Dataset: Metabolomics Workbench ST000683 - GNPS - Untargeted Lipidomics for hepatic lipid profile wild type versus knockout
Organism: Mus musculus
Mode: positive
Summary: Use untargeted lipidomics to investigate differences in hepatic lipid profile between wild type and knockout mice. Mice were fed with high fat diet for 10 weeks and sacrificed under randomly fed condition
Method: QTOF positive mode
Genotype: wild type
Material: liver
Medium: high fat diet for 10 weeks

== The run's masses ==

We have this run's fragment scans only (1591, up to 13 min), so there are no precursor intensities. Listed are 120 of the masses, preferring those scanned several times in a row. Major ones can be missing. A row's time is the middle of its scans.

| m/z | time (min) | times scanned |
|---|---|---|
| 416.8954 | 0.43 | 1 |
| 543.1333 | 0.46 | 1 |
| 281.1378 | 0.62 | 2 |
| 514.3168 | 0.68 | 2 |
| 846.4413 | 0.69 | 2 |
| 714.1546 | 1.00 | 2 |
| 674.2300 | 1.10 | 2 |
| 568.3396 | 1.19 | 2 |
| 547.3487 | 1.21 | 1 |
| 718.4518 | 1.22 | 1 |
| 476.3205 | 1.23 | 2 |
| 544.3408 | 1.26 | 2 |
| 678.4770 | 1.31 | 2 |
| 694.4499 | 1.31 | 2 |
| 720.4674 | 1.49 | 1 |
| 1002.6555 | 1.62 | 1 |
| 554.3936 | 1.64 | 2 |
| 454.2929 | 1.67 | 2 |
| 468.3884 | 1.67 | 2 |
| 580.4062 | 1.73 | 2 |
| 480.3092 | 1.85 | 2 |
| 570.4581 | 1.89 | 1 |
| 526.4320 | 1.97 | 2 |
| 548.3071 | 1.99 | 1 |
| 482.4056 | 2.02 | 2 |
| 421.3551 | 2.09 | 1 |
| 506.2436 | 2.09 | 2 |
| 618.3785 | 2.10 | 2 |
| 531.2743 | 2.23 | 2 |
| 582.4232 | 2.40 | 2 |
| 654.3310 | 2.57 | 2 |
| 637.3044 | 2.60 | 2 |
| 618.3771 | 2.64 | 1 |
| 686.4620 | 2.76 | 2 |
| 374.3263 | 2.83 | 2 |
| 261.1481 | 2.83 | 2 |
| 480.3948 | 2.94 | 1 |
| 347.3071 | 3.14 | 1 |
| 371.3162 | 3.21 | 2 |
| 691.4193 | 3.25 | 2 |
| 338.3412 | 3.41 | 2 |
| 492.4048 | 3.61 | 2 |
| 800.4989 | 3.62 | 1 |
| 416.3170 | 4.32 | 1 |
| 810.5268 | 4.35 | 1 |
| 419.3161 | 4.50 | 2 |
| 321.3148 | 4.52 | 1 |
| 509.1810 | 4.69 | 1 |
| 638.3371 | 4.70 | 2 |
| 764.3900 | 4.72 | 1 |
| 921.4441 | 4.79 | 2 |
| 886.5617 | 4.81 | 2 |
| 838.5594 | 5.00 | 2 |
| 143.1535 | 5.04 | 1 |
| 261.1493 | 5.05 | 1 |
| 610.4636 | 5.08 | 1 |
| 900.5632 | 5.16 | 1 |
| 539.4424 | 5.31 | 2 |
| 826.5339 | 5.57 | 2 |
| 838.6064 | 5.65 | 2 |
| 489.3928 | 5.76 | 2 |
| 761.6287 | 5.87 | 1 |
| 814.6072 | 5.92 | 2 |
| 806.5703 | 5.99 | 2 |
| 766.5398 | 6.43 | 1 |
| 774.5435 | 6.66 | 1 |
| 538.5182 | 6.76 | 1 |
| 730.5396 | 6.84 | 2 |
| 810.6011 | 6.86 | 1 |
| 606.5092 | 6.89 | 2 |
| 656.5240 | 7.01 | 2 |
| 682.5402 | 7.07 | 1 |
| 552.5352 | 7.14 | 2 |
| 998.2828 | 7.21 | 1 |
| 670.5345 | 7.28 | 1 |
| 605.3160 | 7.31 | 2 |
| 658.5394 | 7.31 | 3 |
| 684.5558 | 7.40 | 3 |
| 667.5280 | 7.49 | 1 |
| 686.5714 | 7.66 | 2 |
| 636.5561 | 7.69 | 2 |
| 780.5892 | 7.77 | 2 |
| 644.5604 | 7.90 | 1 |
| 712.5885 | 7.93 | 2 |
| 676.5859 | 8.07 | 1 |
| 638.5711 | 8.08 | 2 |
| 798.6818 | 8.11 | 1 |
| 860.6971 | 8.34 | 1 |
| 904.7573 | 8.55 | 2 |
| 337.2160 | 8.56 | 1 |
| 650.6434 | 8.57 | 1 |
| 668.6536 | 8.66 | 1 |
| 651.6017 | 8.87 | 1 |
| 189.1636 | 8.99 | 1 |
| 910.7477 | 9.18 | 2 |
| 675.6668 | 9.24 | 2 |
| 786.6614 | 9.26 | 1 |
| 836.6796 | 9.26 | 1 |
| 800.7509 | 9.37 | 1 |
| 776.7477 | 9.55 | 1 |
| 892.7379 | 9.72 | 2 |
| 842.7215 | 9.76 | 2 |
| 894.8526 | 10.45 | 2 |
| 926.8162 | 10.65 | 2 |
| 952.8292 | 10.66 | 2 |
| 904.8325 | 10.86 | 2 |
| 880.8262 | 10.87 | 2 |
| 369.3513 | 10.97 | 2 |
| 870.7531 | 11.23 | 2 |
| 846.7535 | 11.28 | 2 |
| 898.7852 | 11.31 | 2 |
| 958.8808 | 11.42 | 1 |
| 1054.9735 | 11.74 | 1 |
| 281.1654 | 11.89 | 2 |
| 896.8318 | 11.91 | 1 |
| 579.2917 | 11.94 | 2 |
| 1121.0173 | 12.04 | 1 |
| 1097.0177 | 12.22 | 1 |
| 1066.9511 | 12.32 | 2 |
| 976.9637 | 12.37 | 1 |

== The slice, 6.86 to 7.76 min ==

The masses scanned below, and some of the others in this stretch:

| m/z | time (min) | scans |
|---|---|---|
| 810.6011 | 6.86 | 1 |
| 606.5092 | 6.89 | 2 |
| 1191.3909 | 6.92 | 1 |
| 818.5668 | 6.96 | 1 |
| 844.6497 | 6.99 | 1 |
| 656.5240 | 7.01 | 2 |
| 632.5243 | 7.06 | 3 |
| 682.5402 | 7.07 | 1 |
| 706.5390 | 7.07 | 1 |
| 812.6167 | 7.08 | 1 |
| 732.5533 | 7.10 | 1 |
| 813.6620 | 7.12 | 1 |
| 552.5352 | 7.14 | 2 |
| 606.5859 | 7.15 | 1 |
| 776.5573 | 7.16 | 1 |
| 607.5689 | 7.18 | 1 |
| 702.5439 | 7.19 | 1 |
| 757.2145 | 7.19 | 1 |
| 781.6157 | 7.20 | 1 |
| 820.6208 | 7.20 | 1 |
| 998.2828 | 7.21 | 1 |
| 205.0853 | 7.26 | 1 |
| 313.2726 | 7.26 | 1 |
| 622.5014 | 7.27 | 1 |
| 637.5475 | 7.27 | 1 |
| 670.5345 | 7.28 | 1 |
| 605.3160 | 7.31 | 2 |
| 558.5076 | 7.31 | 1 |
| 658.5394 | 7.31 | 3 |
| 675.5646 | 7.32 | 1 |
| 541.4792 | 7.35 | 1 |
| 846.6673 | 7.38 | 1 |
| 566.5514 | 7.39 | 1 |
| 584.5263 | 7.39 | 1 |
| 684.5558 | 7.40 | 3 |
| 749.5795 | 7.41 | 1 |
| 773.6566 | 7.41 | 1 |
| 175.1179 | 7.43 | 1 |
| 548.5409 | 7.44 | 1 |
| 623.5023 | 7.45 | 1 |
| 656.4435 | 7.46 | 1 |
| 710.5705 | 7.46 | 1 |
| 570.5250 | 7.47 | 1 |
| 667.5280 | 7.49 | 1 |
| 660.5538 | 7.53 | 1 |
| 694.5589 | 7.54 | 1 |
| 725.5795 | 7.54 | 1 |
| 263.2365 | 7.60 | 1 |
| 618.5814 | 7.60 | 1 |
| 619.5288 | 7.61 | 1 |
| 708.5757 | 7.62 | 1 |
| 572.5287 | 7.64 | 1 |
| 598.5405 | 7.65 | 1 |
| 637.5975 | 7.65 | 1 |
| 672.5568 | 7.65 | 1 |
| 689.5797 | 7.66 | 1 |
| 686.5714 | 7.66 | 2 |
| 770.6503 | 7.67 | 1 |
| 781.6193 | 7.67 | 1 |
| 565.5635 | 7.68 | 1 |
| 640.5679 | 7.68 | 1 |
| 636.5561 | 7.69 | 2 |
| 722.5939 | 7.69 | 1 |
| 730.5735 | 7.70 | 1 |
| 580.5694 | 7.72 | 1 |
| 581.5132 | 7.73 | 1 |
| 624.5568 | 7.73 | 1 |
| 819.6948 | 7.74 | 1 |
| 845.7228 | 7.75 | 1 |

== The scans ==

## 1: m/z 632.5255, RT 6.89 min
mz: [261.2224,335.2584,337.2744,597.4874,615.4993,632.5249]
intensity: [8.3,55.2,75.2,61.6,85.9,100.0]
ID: The fragments point to diacylglycerol: DG 18:2_18:3, C39H66O5, [M+NH4]+.
Peaks:
  632.5249 = C39H70NO5+ (precursor)
  615.4993 = C39H67O5+ (NH3 lost)
  597.4874 = C39H65O4+ (H2O + NH3 lost)
  337.2744 = C21H37O3+
  335.2584 = C21H35O3+
  261.2224 = C18H29O+

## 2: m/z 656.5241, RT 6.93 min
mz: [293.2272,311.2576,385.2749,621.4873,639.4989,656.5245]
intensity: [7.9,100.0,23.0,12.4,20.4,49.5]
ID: [M+NH4]+ of DG 16:1_22:6, C41H66O5 (rule-based lipid annotation).
Peaks:
  656.5245 = C41H70NO5+ (precursor)
  639.4989 = C41H67O5+ (NH3 lost)
  621.4873 = C41H65O4+ (H2O + NH3 lost)
  385.2749 = C25H37O3+
  311.2576 = C19H35O3+
  293.2272 = C22H29+

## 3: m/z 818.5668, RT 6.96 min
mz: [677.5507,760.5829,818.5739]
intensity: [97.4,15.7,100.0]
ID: Ion formula C47H81NO8P+; adduct and structure open. (p = 0.96). Likely class: Glycerophospholipids.
Peaks:
  818.5739 = C47H81NO8P+ (precursor)
  677.5507 = C45H73O4+ (C2H8NO4P lost)

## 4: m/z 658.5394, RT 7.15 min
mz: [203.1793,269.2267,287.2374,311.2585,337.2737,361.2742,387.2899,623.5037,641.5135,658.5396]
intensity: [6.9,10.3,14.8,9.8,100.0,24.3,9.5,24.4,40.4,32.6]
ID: [M+NH4]+ of DG 38:6, C41H68O5 (rule-based lipid annotation).
Peaks:
  658.5396 = C41H72NO5+ (precursor)
  641.5135 = C41H69O5+ (NH3 lost)
  623.5037 = C41H67O4+ (H2O + NH3 lost)
  387.2899 = C25H39O3+
  361.2742 = C23H37O3+
  337.2737 = C21H37O3+
  311.2585 = C19H35O3+
  287.2374 = C20H31O+
  269.2267 = C20H29+
  203.1793 = C15H23+

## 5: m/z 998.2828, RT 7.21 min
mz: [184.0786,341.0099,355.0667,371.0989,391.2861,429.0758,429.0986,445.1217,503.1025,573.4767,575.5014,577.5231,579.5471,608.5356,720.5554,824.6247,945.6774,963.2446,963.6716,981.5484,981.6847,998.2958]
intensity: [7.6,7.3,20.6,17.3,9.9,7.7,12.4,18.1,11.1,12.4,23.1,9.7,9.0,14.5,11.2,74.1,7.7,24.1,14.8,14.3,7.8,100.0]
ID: Likely siloxane background ion. A better scan would help confirm this. (p = 0.93)

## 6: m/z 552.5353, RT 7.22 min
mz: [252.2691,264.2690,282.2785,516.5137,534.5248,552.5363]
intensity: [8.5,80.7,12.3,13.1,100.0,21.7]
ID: [M+H]+ of Cer 18:1;O2/17:0, C35H69NO3 (rule-based lipid annotation).
Peaks:
  552.5363 = C35H70NO3+ (precursor)
  534.5248 = C35H68NO2+ (H2O lost)
  516.5137 = C35H66NO+ (2 H2O lost)
  282.2785 = C18H36NO+
  264.2690 = C18H34N+
  252.2691 = C17H34N+

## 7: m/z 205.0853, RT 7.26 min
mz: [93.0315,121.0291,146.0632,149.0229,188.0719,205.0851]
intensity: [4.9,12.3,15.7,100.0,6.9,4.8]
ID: [M+H-H2O]+ of C12H14O4; probably Monobutyl phthalate, CCCCOC(=O)c1ccccc1C(=O)O or a near isomer. (p = 0.79).
Peaks:
  205.0851 = C12H13O3+ (precursor)
  149.0229 = C8H5O3+ (C4H8 lost)
  121.0291 = C7H5O2+ (C5H8O lost)
Ranked candidates for C12H14O4 [M+H-H2O]+:
  38% Monobutyl phthalate, CCCCOC(=O)c1ccccc1C(=O)O
  62% not listed

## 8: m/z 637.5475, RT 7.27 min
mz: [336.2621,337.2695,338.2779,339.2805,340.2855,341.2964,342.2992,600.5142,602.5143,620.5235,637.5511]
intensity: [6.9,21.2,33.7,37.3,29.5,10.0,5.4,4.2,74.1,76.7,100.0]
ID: Tentative composition C38H73N2O5+. (p = 0.59).
Peaks:
  637.5511 = C38H73N2O5+ (precursor)
  620.5235 = C38H70NO5+ (NH3 lost)
  602.5143 = C38H68NO4+ (H2O + NH3 lost)
  342.2992 = C20H40NO3+
  341.2964 = C23H37N2+
  340.2855 = C20H38NO3+
  339.2805 = C23H35N2+
  337.2695 = C16H37N2O5+
Ranked candidates for C38H69NO5 [M+NH4]+:
  7% CCCCCC=CCC=CCCCCCCCC(=O)OC(CO)COC(=O)CCCCCCCC=CCCCCCCCN (in silico)
  6% CCCCCC=CCC=CCCCCCCCC(=O)OC(CCCCCCCCC)CCCCCCCC(=O)NCC(=O)O
  87% not listed

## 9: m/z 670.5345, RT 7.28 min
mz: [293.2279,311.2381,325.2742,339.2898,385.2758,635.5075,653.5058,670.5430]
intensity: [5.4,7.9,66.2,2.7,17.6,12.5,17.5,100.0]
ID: Tentative composition C42H72NO5+.
Peaks:
  670.5430 = C42H72NO5+ (precursor)
  385.2758 = C25H37O3+
  339.2898 = C21H39O3+
  325.2742 = C20H37O3+
  311.2381 = C22H31O+
  293.2279 = C22H29+

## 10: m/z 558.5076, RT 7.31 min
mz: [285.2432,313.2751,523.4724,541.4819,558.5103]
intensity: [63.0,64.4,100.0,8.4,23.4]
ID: Fragments are those of a diacylglycerol. Mass fits DG 14:0_16:0, C33H64O5, as [M+NH4]+. Branching and the place of the chain on the backbone are not determined.
Peaks:
  558.5103 = C33H68NO5+ (precursor)
  541.4819 = C33H65O5+ (NH3 lost)
  523.4724 = C33H63O4+ (H2O + NH3 lost)
  313.2751 = C19H37O3+
  285.2432 = C17H33O3+

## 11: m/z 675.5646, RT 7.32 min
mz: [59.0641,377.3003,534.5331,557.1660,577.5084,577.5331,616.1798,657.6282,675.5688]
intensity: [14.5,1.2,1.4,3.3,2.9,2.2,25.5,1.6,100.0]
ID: Tentative composition C41H75N2O5+. Another ion of the same compound would help confirm this.

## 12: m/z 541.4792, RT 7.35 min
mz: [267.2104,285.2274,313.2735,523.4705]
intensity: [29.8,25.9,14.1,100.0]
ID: Appears at about the same time as scan 10, and the two masses fit one molecule, C33H64O5, as [M+NH4]+ there and [M+H]+ here. The ion is then C33H65O5+.
Peaks:
  523.4705 = C33H63O4+ (H2O lost)
  313.2735 = C19H37O3+
  267.2104 = C20H27+

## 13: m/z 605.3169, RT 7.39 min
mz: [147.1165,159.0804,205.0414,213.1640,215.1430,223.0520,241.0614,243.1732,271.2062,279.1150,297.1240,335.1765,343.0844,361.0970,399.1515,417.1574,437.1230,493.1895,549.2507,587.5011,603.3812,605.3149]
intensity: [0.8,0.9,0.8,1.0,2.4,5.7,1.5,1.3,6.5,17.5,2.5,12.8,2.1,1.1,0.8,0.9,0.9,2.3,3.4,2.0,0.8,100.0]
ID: Tentative: Bis (2,4-di-tert-butylphenyl) pentaerythritol diphosphite (C33H50O6P2, [M+H]+), CC(C)(C)c1ccc(OP2OCC3(CO2)COP(Oc2ccc(C(C)(C)C)cc2C(C)(C)C)OC3)c(C(C)(C)C)c1, or a close isomer.
Peaks:
  605.3149 = C33H51O6P2+ (precursor)
  279.1150 = C15H20O3P+
  271.2062 = C19H27O+
  243.1732 = C17H23O+
  223.0520 = C11H12O3P+
  215.1430 = C15H19O+
  213.1640 = C16H21+
  159.0804 = C11H11O+

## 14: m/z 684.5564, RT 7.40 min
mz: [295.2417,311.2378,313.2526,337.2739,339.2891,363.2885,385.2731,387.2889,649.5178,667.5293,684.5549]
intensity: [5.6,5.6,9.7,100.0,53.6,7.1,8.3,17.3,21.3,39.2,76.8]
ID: Lipid: DG 40:7 (C43H70O5, [M+NH4]+). Sum composition; the individual chains are not resolved.
Peaks:
  684.5549 = C43H74NO5+ (precursor)
  667.5293 = C43H71O5+ (NH3 lost)
  649.5178 = C43H69O4+ (H2O + NH3 lost)
  387.2889 = C25H39O3+
  385.2731 = C25H37O3+
  363.2885 = C23H39O3+
  339.2891 = C21H39O3+
  337.2739 = C21H37O3+
  313.2526 = C22H33O+
  311.2378 = C22H31O+
  295.2417 = C22H31+

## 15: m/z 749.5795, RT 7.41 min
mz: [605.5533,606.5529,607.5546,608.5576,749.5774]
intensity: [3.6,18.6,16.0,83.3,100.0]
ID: Candidate ion formulas, none certain: C40H82N2O8P+, score 0.47.

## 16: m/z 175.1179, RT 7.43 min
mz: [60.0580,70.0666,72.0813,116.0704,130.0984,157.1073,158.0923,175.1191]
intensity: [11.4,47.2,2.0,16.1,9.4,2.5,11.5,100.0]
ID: Tentative composition C6H15N4O2+. A better scan would help confirm this.

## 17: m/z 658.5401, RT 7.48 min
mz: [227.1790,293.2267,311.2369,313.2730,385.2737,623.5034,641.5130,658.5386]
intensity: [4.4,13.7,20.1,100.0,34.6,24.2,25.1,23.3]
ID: Level 3: DG 16:0_22:6 | C41H68O5 | [M+NH4]+.
Peaks:
  658.5386 = C41H72NO5+ (precursor)
  641.5130 = C41H69O5+ (NH3 lost)
  623.5034 = C41H67O4+ (H2O + NH3 lost)
  385.2737 = C25H37O3+
  313.2730 = C19H37O3+
  311.2369 = C22H31O+
  293.2267 = C22H29+
  227.1790 = C17H23+

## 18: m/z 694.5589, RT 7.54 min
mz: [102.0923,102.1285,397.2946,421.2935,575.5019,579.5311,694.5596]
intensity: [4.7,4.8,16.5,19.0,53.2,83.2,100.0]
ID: Fragments with one fitting formula: 102.1285 C6H16N+, 102.0923 C5H12NO+.

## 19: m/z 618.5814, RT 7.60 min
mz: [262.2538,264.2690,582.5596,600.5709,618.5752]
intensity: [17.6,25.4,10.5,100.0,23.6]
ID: Tentatively the lipid Cer 40:3;O2 (C40H75NO3, [M+H]+). (p = 0.57).
Peaks:
  618.5752 = C40H76NO3+ (precursor)
  600.5709 = C40H74NO2+ (H2O lost)
  582.5596 = C40H72NO+ (2 H2O lost)
  264.2690 = C18H34N+
  262.2538 = C18H32N+

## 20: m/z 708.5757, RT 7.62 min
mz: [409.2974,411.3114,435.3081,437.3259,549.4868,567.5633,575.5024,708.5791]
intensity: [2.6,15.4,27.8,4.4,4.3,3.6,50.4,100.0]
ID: Likely formula C42H74O7 ([M+NH4]+, ion C42H78NO7+). (p = 0.95). Likely class: Glycerolipids.
Peaks:
  708.5791 = C42H78NO7+ (precursor)
  575.5024 = C37H67O4+ (C5H11NO3 lost)
  549.4868 = C35H65O4+ (C7H13NO3 lost)
  437.3259 = C26H45O5+
  435.3081 = C26H43O5+
  411.3114 = C24H43O5+
  409.2974 = C24H41O5+

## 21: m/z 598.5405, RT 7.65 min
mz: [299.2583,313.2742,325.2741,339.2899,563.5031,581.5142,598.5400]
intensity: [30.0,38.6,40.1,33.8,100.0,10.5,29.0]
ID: diacylglycerol; DG 33:1; C36H68O5; [M+NH4]+. Sum composition; the individual chains are not resolved.
Peaks:
  598.5400 = C36H72NO5+ (precursor)
  581.5142 = C36H69O5+ (NH3 lost)
  563.5031 = C36H67O4+ (H2O + NH3 lost)
  339.2899 = C21H39O3+
  325.2741 = C20H37O3+
  313.2742 = C19H37O3+
  299.2583 = C18H35O3+

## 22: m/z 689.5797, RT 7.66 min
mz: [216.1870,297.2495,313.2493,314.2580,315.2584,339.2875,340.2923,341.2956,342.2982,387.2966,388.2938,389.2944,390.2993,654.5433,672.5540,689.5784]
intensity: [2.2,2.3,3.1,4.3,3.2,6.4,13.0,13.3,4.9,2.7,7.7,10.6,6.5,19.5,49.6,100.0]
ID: Tentative composition C42H77N2O5+. Another ion of the same compound would help confirm this. (p = 0.71).
Peaks:
  689.5784 = C42H77N2O5+ (precursor)
  672.5540 = C42H74NO5+ (NH3 lost)
  654.5433 = C42H72NO4+ (H2O + NH3 lost)
  390.2993 = C24H40NO3+
  389.2944 = C24H39NO3+•
  341.2956 = C23H37N2+
  339.2875 = C21H39O3+
  313.2493 = C17H33N2O3+

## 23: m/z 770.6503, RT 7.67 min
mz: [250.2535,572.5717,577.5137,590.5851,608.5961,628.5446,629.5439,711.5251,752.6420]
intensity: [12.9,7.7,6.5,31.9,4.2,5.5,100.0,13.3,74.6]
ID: Ion formula C45H88NO8+; adduct and structure open. (p = 0.90).
Peaks:
  752.6420 = C45H86NO7+ (H2O lost)
  608.5961 = C39H78NO3+ (C6H10O5 lost)
  590.5851 = C39H76NO2+ (C6H12O6 lost)
  250.2535 = C17H32N+

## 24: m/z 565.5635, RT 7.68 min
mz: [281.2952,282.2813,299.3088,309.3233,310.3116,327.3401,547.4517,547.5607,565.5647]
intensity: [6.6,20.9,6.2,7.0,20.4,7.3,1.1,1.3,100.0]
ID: Tentative composition C36H73N2O2+. The call may need more than this one scan.

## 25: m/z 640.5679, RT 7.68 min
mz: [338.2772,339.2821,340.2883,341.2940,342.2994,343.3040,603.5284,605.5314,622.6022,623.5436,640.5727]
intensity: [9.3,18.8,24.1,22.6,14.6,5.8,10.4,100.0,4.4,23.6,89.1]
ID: Elutes with scan 19, and together they fit one molecule, C40H75NO3, as [M+H]+ there and [M+Na]+ here. From this scan alone: Neutral losses: NH3 to 623.5436, H2O + NH3 to 605.5314.

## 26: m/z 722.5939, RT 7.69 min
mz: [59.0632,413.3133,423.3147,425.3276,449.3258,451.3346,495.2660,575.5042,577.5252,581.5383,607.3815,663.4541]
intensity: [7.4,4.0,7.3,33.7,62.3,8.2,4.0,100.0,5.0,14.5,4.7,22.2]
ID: Tentative composition C43H80NO7+.
Peaks:
  575.5042 = C37H67O4+ (C6H13NO3 lost)
  449.3258 = C27H45O5+
  425.3276 = C25H45O5+

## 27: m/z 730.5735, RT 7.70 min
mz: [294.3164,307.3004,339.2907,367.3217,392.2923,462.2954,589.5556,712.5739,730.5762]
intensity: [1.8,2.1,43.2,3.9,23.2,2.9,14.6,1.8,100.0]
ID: Tentatively the lipid PE O-36:2 (C41H80NO7P, [M+H]+). (p = 0.55).
Peaks:
  730.5762 = C41H81NO7P+ (precursor)
  589.5556 = C39H73O3+ (C2H8NO4P lost)
  462.2954 = C23H45NO6P+
  367.3217 = C23H43O3+
  339.2907 = C21H39O3+
  307.3004 = C21H39O+
  294.3164 = C20H40N+

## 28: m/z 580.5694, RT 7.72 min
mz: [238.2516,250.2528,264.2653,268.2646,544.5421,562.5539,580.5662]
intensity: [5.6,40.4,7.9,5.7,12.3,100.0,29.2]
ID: Tentatively the lipid Cer 37:1;O2 (C37H73NO3, [M+H]+). (p = 0.67).
Peaks:
  580.5662 = C37H74NO3+ (precursor)
  562.5539 = C37H72NO2+ (H2O lost)
  544.5421 = C37H70NO+ (2 H2O lost)
  268.2646 = C17H34NO+
  250.2528 = C17H32N+
  238.2516 = C16H32N+

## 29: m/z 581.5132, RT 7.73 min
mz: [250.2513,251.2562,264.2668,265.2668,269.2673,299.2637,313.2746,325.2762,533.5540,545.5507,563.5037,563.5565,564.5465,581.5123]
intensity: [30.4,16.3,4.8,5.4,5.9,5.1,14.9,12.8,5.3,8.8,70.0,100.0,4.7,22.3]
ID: Appears at about the same time as scan 21, and together they fit one molecule, C36H68O5, as [M+NH4]+ there and [M+H]+ here. So this ion is probably C36H69O5+.

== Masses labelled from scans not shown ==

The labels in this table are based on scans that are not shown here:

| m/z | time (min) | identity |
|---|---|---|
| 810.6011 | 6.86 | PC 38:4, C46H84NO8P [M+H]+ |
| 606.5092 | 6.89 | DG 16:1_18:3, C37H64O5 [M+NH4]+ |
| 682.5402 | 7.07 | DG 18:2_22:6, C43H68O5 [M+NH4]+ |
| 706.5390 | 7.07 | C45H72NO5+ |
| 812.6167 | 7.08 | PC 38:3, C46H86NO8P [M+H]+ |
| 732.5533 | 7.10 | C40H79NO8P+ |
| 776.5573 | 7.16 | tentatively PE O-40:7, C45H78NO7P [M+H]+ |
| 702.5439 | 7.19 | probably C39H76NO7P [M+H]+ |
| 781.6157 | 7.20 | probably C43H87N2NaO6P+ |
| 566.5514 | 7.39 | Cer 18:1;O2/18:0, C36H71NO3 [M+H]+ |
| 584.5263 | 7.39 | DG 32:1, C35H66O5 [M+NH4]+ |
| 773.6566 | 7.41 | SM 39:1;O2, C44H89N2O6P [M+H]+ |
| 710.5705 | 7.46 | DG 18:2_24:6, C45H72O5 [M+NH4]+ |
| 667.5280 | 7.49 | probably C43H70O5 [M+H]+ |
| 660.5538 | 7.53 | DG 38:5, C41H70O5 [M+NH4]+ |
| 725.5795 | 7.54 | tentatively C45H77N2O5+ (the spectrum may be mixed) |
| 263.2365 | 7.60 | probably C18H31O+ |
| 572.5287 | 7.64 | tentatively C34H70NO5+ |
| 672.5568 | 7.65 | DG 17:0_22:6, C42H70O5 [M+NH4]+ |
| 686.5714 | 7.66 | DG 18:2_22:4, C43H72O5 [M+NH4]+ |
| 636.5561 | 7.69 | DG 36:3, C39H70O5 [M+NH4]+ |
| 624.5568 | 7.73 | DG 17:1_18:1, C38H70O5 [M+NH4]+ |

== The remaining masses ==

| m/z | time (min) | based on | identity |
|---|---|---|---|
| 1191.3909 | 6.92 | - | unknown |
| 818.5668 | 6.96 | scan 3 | C47H81NO8P+ |
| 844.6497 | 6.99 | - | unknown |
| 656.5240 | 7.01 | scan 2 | DG 16:1_22:6, C41H66O5 [M+NH4]+ |
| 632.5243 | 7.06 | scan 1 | DG 18:2_18:3, C39H66O5 [M+NH4]+ |
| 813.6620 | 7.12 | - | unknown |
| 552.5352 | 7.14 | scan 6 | Cer 18:1;O2/17:0, C35H69NO3 [M+H]+ |
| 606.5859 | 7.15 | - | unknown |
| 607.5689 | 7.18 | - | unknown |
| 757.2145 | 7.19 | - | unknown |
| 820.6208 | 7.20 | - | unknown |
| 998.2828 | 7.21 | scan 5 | probably a siloxane background ion |
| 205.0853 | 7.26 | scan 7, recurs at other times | likely Monobutyl phthalate or an isomer, C12H14O4 [M+H-H2O]+, usually a lab contaminant (perhaps background, or a peak's tail) |
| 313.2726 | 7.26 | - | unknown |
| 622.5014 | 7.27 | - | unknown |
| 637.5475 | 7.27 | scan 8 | tentatively C38H73N2O5+ |
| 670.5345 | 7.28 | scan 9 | tentatively C42H72NO5+ |
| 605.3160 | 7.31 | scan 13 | tentatively Bis (2,4-di-tert-butylphenyl) pentaerythritol diphosphite or an isomer, C33H50O6P2 [M+H]+, usually a lab contaminant |
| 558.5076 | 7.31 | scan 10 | DG 14:0_16:0, C33H64O5 [M+NH4]+ |
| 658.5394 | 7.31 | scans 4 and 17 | DG 38:6, C41H68O5 [M+NH4]+ |
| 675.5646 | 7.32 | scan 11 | tentatively C41H75N2O5+ |
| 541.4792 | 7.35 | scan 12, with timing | probably [M+H]+ of the molecule that gives 558.5076 (DG 14:0_16:0) |
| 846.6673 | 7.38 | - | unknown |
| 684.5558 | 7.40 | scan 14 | DG 40:7, C43H70O5 [M+NH4]+ |
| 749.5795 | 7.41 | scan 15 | unknown |
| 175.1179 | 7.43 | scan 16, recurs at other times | tentatively C6H15N4O2+ (perhaps background, or a peak's tail) |
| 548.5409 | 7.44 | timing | probably [M+H-H2O]+ of the molecule that gives 566.5514 (Cer 18:1;O2/18:0) |
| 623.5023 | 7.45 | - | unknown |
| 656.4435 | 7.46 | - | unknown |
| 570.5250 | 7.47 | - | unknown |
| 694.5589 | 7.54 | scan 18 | unknown |
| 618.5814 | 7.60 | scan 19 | tentatively Cer 40:3;O2, C40H75NO3 [M+H]+ |
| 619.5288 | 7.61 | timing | probably [M+H]+ of the molecule that gives 636.5561 (DG 36:3) |
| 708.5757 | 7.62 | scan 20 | probably C42H74O7 [M+NH4]+ |
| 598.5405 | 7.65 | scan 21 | DG 33:1, C36H68O5 [M+NH4]+ |
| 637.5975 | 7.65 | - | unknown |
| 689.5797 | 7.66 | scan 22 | tentatively C42H77N2O5+ |
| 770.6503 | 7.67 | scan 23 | C45H88NO8+ |
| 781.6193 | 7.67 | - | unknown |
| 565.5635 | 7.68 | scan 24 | tentatively C36H73N2O2+ |
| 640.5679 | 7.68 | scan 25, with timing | probably [M+Na]+ of the molecule that gives 618.5814 (tentatively Cer 40:3;O2) |
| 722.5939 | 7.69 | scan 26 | tentatively C43H80NO7+ |
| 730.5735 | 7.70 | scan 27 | tentatively PE O-36:2, C41H80NO7P [M+H]+ |
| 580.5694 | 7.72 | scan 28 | tentatively Cer 37:1;O2, C37H73NO3 [M+H]+ |
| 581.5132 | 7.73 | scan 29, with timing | probably [M+H]+ of the molecule that gives 598.5405 (DG 33:1) |
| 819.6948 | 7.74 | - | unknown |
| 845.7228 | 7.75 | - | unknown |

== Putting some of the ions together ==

- At 7.31 min, 2 masses probably come from one molecule, DG 14:0_16:0 (C33H64O5): 558.5076 [M+NH4]+ and 541.4792 [M+H]+.
- At 7.39 min, 2 masses probably come from one molecule, Cer 18:1;O2/18:0 (C36H71NO3): 566.5514 [M+H]+ and 548.5409 [M+H-H2O]+.
- At 7.60 min, 2 masses probably come from one molecule, tentatively Cer 40:3;O2 (C40H75NO3): 618.5814 [M+H]+ and 640.5679 [M+Na]+.
- At 7.65 min, 2 masses probably come from one molecule, DG 33:1 (C36H68O5): 598.5405 [M+NH4]+ and 581.5132 [M+H]+.
- At 7.69 min, 2 masses probably come from one molecule, DG 36:3 (C39H70O5): 636.5561 [M+NH4]+ and 619.5288 [M+H]+.